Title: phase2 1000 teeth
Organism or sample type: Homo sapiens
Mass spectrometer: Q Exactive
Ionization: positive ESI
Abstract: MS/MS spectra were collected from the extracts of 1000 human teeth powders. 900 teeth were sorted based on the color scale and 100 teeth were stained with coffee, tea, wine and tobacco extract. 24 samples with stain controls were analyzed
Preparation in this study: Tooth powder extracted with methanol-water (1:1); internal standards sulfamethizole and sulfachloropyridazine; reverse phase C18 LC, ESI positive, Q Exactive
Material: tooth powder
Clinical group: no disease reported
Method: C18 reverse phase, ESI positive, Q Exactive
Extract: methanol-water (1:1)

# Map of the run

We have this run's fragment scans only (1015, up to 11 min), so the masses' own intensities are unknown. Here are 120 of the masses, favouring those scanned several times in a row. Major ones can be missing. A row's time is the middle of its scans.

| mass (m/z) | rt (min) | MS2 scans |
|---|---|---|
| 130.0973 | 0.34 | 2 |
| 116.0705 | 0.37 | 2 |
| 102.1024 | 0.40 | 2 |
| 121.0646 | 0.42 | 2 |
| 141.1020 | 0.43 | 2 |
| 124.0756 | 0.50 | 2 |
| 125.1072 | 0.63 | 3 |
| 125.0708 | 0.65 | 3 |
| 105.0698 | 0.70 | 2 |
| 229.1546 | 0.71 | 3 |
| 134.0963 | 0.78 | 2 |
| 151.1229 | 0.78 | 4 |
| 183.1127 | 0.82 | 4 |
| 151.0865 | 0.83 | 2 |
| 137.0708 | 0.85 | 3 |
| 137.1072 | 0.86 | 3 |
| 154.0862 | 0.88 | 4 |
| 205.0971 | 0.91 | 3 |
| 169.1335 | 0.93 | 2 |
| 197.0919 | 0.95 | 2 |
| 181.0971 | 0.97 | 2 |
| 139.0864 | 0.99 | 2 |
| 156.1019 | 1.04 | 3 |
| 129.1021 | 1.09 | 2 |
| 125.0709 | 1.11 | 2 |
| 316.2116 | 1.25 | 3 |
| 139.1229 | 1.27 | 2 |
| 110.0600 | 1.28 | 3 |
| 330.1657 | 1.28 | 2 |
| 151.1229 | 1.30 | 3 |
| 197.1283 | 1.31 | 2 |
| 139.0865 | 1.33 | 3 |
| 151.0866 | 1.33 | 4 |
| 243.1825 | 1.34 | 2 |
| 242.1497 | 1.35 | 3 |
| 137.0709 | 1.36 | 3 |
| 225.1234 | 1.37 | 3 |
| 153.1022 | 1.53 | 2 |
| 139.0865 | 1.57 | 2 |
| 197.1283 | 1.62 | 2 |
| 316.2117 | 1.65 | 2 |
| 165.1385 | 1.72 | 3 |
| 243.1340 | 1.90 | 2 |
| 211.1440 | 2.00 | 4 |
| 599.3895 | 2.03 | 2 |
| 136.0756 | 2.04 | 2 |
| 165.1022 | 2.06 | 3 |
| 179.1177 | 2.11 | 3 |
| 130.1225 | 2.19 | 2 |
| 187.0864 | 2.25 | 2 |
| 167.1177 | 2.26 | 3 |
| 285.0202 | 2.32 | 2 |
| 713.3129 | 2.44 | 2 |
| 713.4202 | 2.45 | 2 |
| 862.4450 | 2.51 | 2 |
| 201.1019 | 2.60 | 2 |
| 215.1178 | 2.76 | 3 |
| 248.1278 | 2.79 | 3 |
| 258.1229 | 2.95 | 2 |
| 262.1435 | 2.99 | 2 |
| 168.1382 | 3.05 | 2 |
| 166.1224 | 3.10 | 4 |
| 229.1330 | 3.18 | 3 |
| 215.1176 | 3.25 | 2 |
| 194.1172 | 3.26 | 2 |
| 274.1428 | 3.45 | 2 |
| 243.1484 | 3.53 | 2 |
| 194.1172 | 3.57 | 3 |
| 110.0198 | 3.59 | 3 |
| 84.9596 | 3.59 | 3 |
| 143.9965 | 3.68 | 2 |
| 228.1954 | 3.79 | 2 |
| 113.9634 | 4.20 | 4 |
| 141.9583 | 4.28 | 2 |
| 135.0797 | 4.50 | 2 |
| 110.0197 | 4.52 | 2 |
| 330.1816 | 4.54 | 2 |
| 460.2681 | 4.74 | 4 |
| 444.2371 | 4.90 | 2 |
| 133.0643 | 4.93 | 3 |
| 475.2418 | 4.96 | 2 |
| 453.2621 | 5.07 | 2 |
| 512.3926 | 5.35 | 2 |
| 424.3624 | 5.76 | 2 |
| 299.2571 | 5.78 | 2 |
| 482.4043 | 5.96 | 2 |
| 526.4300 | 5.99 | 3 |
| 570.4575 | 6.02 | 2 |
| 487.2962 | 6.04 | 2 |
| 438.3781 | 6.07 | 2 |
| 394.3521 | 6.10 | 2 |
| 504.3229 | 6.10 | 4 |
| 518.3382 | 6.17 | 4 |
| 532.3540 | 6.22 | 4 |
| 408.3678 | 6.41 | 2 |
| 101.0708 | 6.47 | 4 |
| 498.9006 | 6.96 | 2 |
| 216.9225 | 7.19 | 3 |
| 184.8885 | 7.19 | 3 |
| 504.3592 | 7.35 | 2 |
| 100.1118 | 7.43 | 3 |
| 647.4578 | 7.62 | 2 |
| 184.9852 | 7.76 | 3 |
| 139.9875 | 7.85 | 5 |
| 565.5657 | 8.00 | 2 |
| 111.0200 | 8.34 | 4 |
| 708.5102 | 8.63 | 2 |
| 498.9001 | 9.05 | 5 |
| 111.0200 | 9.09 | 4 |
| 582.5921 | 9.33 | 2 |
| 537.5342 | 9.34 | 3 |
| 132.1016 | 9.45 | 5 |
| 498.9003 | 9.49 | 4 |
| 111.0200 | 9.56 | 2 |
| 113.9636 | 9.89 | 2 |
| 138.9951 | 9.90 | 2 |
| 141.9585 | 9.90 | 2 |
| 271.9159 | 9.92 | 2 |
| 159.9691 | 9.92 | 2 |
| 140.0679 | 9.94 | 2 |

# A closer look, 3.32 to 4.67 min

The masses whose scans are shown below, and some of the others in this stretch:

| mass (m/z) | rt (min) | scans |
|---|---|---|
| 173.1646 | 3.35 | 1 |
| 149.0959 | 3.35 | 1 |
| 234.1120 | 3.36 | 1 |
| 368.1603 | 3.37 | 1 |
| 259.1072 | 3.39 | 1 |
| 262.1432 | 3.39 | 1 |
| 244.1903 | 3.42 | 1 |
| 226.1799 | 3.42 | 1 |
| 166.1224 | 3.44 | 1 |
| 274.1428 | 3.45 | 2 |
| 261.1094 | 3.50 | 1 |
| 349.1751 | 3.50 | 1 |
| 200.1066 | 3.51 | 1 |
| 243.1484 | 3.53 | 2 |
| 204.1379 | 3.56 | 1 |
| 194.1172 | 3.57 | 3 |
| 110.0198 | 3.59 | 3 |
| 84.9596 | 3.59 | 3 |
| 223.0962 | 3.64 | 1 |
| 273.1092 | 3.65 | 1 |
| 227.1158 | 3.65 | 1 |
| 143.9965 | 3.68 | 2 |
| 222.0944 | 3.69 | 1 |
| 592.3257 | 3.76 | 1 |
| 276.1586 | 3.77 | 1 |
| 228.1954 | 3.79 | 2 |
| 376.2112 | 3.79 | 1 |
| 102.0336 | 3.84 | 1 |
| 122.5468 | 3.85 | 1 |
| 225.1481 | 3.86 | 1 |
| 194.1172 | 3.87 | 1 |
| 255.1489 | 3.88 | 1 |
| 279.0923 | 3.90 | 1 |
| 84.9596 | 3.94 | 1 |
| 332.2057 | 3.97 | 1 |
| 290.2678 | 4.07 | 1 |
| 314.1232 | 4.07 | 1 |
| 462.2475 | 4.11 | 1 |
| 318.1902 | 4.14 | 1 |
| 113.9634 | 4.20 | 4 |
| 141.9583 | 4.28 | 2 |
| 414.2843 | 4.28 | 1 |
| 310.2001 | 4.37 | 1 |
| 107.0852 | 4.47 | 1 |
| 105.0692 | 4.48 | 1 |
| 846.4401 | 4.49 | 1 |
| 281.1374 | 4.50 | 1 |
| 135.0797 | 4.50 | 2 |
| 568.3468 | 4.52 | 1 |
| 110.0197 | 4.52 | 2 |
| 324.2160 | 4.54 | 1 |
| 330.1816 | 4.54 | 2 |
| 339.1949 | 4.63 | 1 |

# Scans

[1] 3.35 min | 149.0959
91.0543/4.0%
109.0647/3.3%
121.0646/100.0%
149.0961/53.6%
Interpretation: The ion is C10H13O+. Confidence 1.00.
Fragment ions: 149.0961 precursor; 121.0646 C8H9O+

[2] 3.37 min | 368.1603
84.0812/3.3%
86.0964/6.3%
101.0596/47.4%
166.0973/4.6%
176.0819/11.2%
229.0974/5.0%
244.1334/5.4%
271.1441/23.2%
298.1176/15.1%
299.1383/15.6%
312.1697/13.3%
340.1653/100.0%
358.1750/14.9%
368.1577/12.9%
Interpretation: Best ion formula, uncertain: C20H22N3O4+. Confidence 0.58.
Fragment ions: 368.1577 precursor; 340.1653 C19H22N3O3+; 312.1697 C18H22N3O2+; 299.1383 C17H19N2O3+; 298.1176 C16H16N3O3+; 271.1441 C16H19N2O2+; 244.1334 C15H18NO2+; 229.0974 C13H13N2O2+; 176.0819 C9H10N3O+; 166.0973 C8H12N3O+; 101.0596 C5H9O2+; 86.0964 C5H12N+

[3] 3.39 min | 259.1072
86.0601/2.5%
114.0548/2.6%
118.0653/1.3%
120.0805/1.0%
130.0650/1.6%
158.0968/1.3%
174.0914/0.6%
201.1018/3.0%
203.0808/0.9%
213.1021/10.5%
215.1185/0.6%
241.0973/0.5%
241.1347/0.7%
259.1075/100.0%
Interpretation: The ion is C14H15N2O3+. Confidence 0.99.
Fragment ions: 259.1075 precursor; 241.0973 C14H13N2O2+; 215.1185 C13H15N2O+; 213.1021 C13H13N2O+; 203.0808 C11H11N2O2+; 201.1018 C12H13N2O+; 174.0914 C11H12NO+; 158.0968 C11H12N+; 130.0650 C9H8N+; 120.0805 C8H10N+; 118.0653 C8H8N+; 114.0548 C5H8NO2+; 86.0601 C4H8NO+

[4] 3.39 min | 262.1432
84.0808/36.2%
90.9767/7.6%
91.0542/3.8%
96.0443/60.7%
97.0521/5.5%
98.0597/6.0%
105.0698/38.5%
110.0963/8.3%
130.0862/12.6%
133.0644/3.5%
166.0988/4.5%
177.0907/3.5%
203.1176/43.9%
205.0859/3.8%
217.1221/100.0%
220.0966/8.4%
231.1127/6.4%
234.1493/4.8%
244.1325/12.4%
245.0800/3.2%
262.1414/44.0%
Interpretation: Ion C15H20NO3+, likely [M+H]+ of C15H19NO3; structure open. Confidence 0.95. Likely class: Carboxylic acids and derivatives.
Fragment ions: 262.1414 precursor; 244.1325 C15H18NO2+; 234.1493 C14H20NO2+; 220.0966 C12H14NO3+; 217.1221 C14H17O2+; 130.0862 C6H12NO2+; 110.0963 C7H12N+; 105.0698 C8H9+; 98.0597 C5H8NO+; 96.0443 C5H6NO+; 84.0808 C5H10N+
Chance of each structure for C15H19NO3 [M+H]+: 1-(3-phenylpropanoylamino)cyclopentane-1-carboxylic acid, O=C(CCc1ccccc1)NC1(C(=O)O)CCCC1 (0.44); 2-(3-phenylpropanoylamino)hex-5-enoic acid, C=CCCC(NC(=O)CCc1ccccc1)C(=O)O (0.06); other (0.50)

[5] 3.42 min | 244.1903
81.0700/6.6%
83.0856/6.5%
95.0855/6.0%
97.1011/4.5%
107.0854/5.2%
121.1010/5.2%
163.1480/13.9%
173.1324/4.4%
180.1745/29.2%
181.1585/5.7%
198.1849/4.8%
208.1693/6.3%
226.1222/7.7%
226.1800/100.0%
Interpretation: Ion C13H26NO3+, likely [M+H]+ of C13H25NO3; structure open. Confidence 0.98. Likely class: Fatty Acyls.
Fragment ions: 226.1800 C13H24NO2+; 208.1693 C13H22NO+; 198.1849 C12H24NO+; 181.1585 C12H21O+; 180.1745 C12H22N+; 173.1324 C13H17+; 163.1480 C12H19+; 121.1010 C9H13+; 107.0854 C8H11+; 97.1011 C7H13+; 95.0855 C7H11+; 83.0856 C6H11+; 81.0700 C6H9+
Chance of each structure for C13H25NO3 [M+H]+: 13-amino-13-oxotridecanoic acid, NC(=O)CCCCCCCCCCCC(=O)O (in silico) (0.21); other (0.79)

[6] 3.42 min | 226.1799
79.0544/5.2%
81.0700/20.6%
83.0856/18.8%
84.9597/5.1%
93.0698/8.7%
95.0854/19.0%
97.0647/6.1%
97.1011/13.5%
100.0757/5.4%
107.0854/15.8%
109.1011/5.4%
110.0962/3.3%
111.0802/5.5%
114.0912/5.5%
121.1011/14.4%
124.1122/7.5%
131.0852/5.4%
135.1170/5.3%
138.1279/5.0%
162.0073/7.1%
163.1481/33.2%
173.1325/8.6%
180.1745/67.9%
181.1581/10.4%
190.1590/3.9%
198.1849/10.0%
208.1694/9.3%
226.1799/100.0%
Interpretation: Elutes with scan 5, and together they fit one molecule, C13H25NO3, as [M+H]+ there and [M+H-H2O]+ here. That would make the ion C13H24NO2+.
Fragment ions: 226.1799 precursor; 208.1694 C13H22NO+; 190.1590 C13H20N+; 181.1581 C12H21O+; 180.1745 C12H22N+; 173.1325 C13H17+; 163.1481 C12H19+; 138.1279 C9H16N+; 135.1170 C10H15+; 131.0852 C10H11+; 124.1122 C8H14N+; 121.1011 C9H13+; 114.0912 C6H12NO+; 111.0802 C7H11O+; 110.0962 C7H12N+; 109.1011 C8H13+; 107.0854 C8H11+; 100.0757 C5H10NO+; 97.1011 C7H13+; 97.0647 C6H9O+; 95.0854 C7H11+; 93.0698 C7H9+; 83.0856 C6H11+; 81.0700 C6H9+; 79.0544 C6H7+

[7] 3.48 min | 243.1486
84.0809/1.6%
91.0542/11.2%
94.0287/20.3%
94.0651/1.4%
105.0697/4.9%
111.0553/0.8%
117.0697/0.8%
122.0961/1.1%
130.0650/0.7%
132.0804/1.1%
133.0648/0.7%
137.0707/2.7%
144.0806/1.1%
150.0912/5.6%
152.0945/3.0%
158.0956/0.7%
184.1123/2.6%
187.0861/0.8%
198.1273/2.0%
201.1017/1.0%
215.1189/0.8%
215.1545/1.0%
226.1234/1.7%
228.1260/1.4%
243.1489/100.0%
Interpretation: The ion is C15H19N2O+. Confidence 0.99.
Fragment ions: 243.1489 precursor; 226.1234 C15H16NO+; 215.1545 C14H19N2+; 215.1189 C13H15N2O+; 201.1017 C12H13N2O+; 198.1273 C14H16N+; 184.1123 C13H14N+; 152.0945 C8H12N2O+•; 150.0912 C9H12NO+; 144.0806 C10H10N+; 137.0707 C7H9N2O+; 132.0804 C9H10N+; 122.0961 C8H12N+; 117.0697 C9H9+; 105.0697 C8H9+; 94.0651 C6H8N+; 94.0287 C5H4NO+; 91.0542 C7H7+; 84.0809 C5H10N+

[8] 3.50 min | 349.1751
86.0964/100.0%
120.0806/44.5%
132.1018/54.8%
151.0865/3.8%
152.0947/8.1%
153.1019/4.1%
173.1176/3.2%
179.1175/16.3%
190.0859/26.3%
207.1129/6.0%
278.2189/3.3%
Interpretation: Ion C18H25N2O5+, likely [M+H]+ of C18H24N2O5; structure open. Confidence 0.97.
Fragment ions: 207.1129 C11H15N2O2+; 190.0859 C11H12NO2+; 179.1175 C10H15N2O+; 153.1019 C8H13N2O+; 132.1018 C6H14NO2+; 120.0806 C8H10N+; 86.0964 C5H12N+

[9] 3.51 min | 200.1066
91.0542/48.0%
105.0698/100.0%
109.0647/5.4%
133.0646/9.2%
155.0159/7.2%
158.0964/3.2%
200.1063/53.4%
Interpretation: The ion is C13H14NO+. Confidence 1.00.
Fragment ions: 200.1063 precursor; 133.0646 C9H9O+; 109.0647 C7H9O+; 105.0698 C8H9+; 91.0542 C7H7+

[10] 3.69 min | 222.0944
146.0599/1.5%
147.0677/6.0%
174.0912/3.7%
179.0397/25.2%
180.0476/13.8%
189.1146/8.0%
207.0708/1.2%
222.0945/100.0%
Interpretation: Ion C12H16NOS+, likely [M+H]+ of C12H15NOS; structure open. Confidence 0.98.
Fragment ions: 222.0945 precursor; 189.1146 C12H15NO+•; 180.0476 C9H10NOS+; 179.0397 C9H9NOS+•; 174.0912 C11H12NO+; 147.0677 C9H9NO+•; 146.0599 C9H8NO+

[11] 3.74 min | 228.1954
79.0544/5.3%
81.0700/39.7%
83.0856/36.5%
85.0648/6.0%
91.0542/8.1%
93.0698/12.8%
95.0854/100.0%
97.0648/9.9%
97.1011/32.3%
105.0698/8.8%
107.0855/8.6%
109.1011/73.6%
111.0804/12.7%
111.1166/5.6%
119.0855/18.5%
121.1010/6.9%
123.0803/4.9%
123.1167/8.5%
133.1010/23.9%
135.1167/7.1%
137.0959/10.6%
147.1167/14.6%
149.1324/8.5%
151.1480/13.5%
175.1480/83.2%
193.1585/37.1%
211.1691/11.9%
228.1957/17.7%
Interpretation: The ion is C13H26NO2+. Confidence 1.00. Likely class: Fatty Acyls.
Fragment ions: 228.1957 precursor; 211.1691 C13H23O2+; 193.1585 C13H21O+; 175.1480 C13H19+; 151.1480 C11H19+; 149.1324 C11H17+; 147.1167 C11H15+; 135.1167 C10H15+; 133.1010 C10H13+; 123.1167 C9H15+; 123.0803 C8H11O+; 121.1010 C9H13+; 119.0855 C9H11+; 111.1166 C8H15+; 111.0804 C7H11O+; 109.1011 C8H13+; 107.0855 C8H11+; 105.0698 C8H9+; 97.1011 C7H13+; 97.0648 C6H9O+; 95.0854 C7H11+; 93.0698 C7H9+; 91.0542 C7H7+; 85.0648 C5H9O+; 83.0856 C6H11+; 81.0700 C6H9+; 79.0544 C6H7+

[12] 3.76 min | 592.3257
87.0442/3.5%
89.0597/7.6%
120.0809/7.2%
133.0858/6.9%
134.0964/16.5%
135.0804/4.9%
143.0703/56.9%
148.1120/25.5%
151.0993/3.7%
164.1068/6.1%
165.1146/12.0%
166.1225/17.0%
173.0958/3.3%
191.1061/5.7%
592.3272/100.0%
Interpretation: Best ion formula, uncertain: C35H46NO7+. Confidence 0.56.
Fragment ions: 592.3272 precursor; 191.1061 C12H15O2+; 173.0958 C12H13O+; 166.1225 C10H16NO+; 165.1146 C10H15NO+•; 164.1068 C10H14NO+; 148.1120 C10H14N+; 143.0703 C7H11O3+; 135.0804 C9H11O+; 134.0964 C9H12N+; 120.0809 C8H10N+; 87.0442 C4H7O2+

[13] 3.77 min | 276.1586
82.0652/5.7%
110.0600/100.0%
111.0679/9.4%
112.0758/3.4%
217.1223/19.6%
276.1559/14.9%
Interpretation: Ion C16H22NO3+, likely [M+H]+ of C16H21NO3; structure open. Confidence 0.79.
Fragment ions: 276.1559 precursor; 217.1223 C14H17O2+; 110.0600 C6H8NO+; 82.0652 C5H8N+

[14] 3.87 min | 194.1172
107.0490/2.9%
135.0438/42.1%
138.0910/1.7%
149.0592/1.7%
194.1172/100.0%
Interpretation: The ion is C11H16NO2+. Confidence 0.99.
Fragment ions: 194.1172 precursor; 138.0910 C8H12NO+; 135.0438 C8H7O2+; 107.0490 C7H7O+

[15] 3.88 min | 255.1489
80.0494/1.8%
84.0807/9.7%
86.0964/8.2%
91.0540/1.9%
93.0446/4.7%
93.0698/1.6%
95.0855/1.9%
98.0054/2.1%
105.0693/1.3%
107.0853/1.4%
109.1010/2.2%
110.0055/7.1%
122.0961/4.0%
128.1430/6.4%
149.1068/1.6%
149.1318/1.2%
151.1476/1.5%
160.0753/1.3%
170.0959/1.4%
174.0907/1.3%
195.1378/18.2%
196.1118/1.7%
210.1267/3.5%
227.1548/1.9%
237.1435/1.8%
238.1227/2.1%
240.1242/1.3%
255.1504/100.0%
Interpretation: Best ion formula, uncertain: C16H19N2O+. Confidence 0.58.
Fragment ions: 255.1504 precursor; 238.1227 C16H16NO+; 227.1548 C15H19N2+; 210.1267 C15H16N+; 196.1118 C14H14N+; 174.0907 C11H12NO+; 170.0959 C12H12N+; 160.0753 C10H10NO+; 149.1068 C9H13N2+; 122.0961 C8H12N+; 109.1010 C8H13+; 107.0853 C8H11+; 105.0693 C8H9+; 95.0855 C7H11+; 93.0698 C7H9+; 93.0446 C5H5N2+; 91.0540 C7H7+; 86.0964 C5H12N+; 84.0807 C5H10N+; 80.0494 C5H6N+

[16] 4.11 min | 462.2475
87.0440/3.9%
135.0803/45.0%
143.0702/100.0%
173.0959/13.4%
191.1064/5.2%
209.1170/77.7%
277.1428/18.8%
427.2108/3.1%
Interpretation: Ion C25H36NO7+, likely [M+NH4]+ of C25H32O7; structure open. Confidence 0.99. Likely class: Benzene and substituted derivatives.
Fragment ions: 277.1428 C16H21O4+; 209.1170 C12H17O3+; 191.1064 C12H15O2+; 173.0959 C12H13O+; 143.0702 C7H11O3+; 135.0803 C9H11O+
Chance of each structure for C25H32O7 [M+NH4]+: C=C(C)C(=O)OCC(O)COc1ccc(C(C)(C)c2ccc(OCC(O)CO)cc2)cc1 (in silico) (0.23); other (0.77)

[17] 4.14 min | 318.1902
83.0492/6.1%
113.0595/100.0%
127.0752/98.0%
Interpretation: Ion C15H28NO6+, likely [M+NH4]+ of C15H24O6; structure open. Confidence 0.97.
Fragment ions: 127.0752 C7H11O2+; 113.0595 C6H9O2+; 83.0492 C5H7O+
Chance of each structure for C15H24O6 [M+NH4]+: C=C(C)C(=O)OCCOCCOCCOC(=O)C(C)=CC (in silico) (0.21); other (0.79)

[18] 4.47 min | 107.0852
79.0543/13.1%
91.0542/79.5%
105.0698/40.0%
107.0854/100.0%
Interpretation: The ion is C8H11+. Confidence 1.00.
Fragment ions: 107.0854 precursor; 91.0542 C7H7+; 79.0543 C6H7+
Chance of each structure for C8H12O [M+H-H2O]+: 2,5-dimethylcyclohexa-2,4-dien-1-ol, CC1=CC=C(C)C(O)C1 (0.07); 1,5-dimethylcyclohexa-2,4-dien-1-ol, CC1=CC=CC(C)(O)C1 (0.06); 1,4-dimethylcyclohexa-2,4-dien-1-ol, CC1=CCC(C)(O)C=C1 (0.05); other (0.82)

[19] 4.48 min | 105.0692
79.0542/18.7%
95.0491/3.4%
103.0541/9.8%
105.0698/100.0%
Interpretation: The ion is C8H9+. Confidence 1.00.
Fragment ions: 105.0698 precursor; 79.0542 C6H7+

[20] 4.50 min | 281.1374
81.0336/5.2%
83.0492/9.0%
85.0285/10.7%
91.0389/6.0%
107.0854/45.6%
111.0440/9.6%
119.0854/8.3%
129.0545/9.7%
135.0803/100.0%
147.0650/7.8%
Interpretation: The ion is C15H21O5+. Confidence 0.99.
Fragment ions: 147.0650 C6H11O4+; 135.0803 C9H11O+; 129.0545 C6H9O3+; 119.0854 C9H11+; 111.0440 C6H7O2+; 107.0854 C8H11+; 91.0389 C3H7O3+; 85.0285 C4H5O2+; 83.0492 C5H7O+; 81.0336 C5H5O+

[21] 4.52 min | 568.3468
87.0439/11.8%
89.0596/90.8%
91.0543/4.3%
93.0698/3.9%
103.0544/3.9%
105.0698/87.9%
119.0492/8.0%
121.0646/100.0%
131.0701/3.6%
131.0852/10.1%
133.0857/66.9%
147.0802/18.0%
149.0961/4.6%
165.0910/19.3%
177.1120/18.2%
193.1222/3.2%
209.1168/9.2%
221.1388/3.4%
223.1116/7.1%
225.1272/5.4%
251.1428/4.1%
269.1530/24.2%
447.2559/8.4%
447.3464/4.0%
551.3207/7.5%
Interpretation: Ion C30H50NO9+, likely [M+NH4]+ of C30H46O9; structure open. Confidence 0.89.
Fragment ions: 551.3207 C30H47O9+; 447.2559 C22H39O9+; 269.1530 C18H21O2+; 251.1428 C18H19O+; 225.1272 C16H17O+; 223.1116 C16H15O+; 209.1168 C12H17O3+; 177.1120 C8H17O4+; 165.0910 C10H13O2+; 149.0961 C10H13O+; 147.0802 C10H11O+; 133.0857 C6H13O3+; 131.0852 C10H11+; 121.0646 C8H9O+; 119.0492 C8H7O+; 105.0698 C8H9+; 91.0543 C7H7+; 89.0596 C4H9O2+; 87.0439 C4H7O2+
Chance of each structure for C30H46O9 [M+NH4]+: CC(c1ccccc1)c1ccc(OCCOCCOCCOCCOCCOCCOCCOCCO)cc1 (in silico) (0.10); other (0.90)

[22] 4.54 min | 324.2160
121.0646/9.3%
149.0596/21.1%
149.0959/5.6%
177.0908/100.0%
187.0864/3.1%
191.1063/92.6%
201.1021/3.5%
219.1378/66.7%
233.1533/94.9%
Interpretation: The ion is C18H30NO4+. Confidence 0.99.
Fragment ions: 233.1533 C15H21O2+; 219.1378 C14H19O2+; 191.1063 C12H15O2+; 177.0908 C11H13O2+; 149.0959 C10H13O+; 149.0596 C9H9O2+; 121.0646 C8H9O+

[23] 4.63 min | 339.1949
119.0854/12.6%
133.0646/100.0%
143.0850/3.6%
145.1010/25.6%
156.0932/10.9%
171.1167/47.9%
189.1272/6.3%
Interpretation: The ion is C22H27O3+. Confidence 1.00. Likely class: Benzene and substituted derivatives.
Fragment ions: 189.1272 C13H17O+; 171.1167 C13H15+; 156.0932 C12H12+•; 145.1010 C11H13+; 133.0646 C9H9O+; 119.0854 C9H11+

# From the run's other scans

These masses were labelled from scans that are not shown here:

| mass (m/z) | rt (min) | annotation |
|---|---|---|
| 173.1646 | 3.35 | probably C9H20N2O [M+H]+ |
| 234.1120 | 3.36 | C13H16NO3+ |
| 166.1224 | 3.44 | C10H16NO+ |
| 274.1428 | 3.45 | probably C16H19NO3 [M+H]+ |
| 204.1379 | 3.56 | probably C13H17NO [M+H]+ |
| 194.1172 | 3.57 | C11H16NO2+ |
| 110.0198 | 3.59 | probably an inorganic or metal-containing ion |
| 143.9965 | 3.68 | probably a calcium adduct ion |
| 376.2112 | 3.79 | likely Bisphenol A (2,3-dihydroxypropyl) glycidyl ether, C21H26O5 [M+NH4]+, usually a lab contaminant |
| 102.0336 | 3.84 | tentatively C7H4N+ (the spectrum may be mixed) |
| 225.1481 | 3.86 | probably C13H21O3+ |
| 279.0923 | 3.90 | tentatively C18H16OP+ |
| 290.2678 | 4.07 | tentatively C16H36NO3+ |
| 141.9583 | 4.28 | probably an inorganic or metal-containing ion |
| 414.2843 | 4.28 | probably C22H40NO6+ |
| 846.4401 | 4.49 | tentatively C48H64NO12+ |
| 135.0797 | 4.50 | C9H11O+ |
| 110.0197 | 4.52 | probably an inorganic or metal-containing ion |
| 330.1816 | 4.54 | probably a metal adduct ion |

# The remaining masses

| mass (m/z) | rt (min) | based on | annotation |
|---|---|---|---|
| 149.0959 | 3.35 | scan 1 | C10H13O+ |
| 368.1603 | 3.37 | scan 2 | tentatively C20H22N3O4+ |
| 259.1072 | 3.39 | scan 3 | C14H15N2O3+ |
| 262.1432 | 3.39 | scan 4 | probably C15H19NO3 [M+H]+ |
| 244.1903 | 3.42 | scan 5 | probably C13H25NO3 [M+H]+ |
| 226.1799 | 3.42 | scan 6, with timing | probably [M+H-H2O]+ of the molecule that gives 244.1903 (C13H25NO3) |
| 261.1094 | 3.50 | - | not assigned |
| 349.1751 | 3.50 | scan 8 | probably C18H24N2O5 [M+H]+ |
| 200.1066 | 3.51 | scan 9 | C13H14NO+ |
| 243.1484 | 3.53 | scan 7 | C15H19N2O+ |
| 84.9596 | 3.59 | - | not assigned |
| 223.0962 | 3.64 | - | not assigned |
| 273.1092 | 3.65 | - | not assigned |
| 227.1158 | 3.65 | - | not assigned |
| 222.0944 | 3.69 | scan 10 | probably C12H15NOS [M+H]+ |
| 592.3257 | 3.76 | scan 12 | tentatively C35H46NO7+ |
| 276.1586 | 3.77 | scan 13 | probably C16H21NO3 [M+H]+ |
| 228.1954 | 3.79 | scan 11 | C13H26NO2+ |
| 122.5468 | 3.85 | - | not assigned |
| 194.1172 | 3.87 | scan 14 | C11H16NO2+ |
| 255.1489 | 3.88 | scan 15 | tentatively C16H19N2O+ |
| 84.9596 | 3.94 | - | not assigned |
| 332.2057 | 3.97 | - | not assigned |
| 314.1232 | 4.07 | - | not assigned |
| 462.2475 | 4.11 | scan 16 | probably C25H32O7 [M+NH4]+ |
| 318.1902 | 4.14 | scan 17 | probably C15H24O6 [M+NH4]+ |
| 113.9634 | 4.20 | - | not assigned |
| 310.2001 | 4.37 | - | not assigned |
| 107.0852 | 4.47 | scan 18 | C8H11+ |
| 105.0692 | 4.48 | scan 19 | C8H9+ |
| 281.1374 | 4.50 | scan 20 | C15H21O5+ |
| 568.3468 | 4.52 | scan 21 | probably C30H46O9 [M+NH4]+ |
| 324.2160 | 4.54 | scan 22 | C18H30NO4+ |
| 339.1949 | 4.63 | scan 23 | C22H27O3+ |

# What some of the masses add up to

- At 3.42 min, 2 masses probably come from one molecule, C13H25NO3: 244.1903 [M+H]+ and 226.1799 [M+H-H2O]+.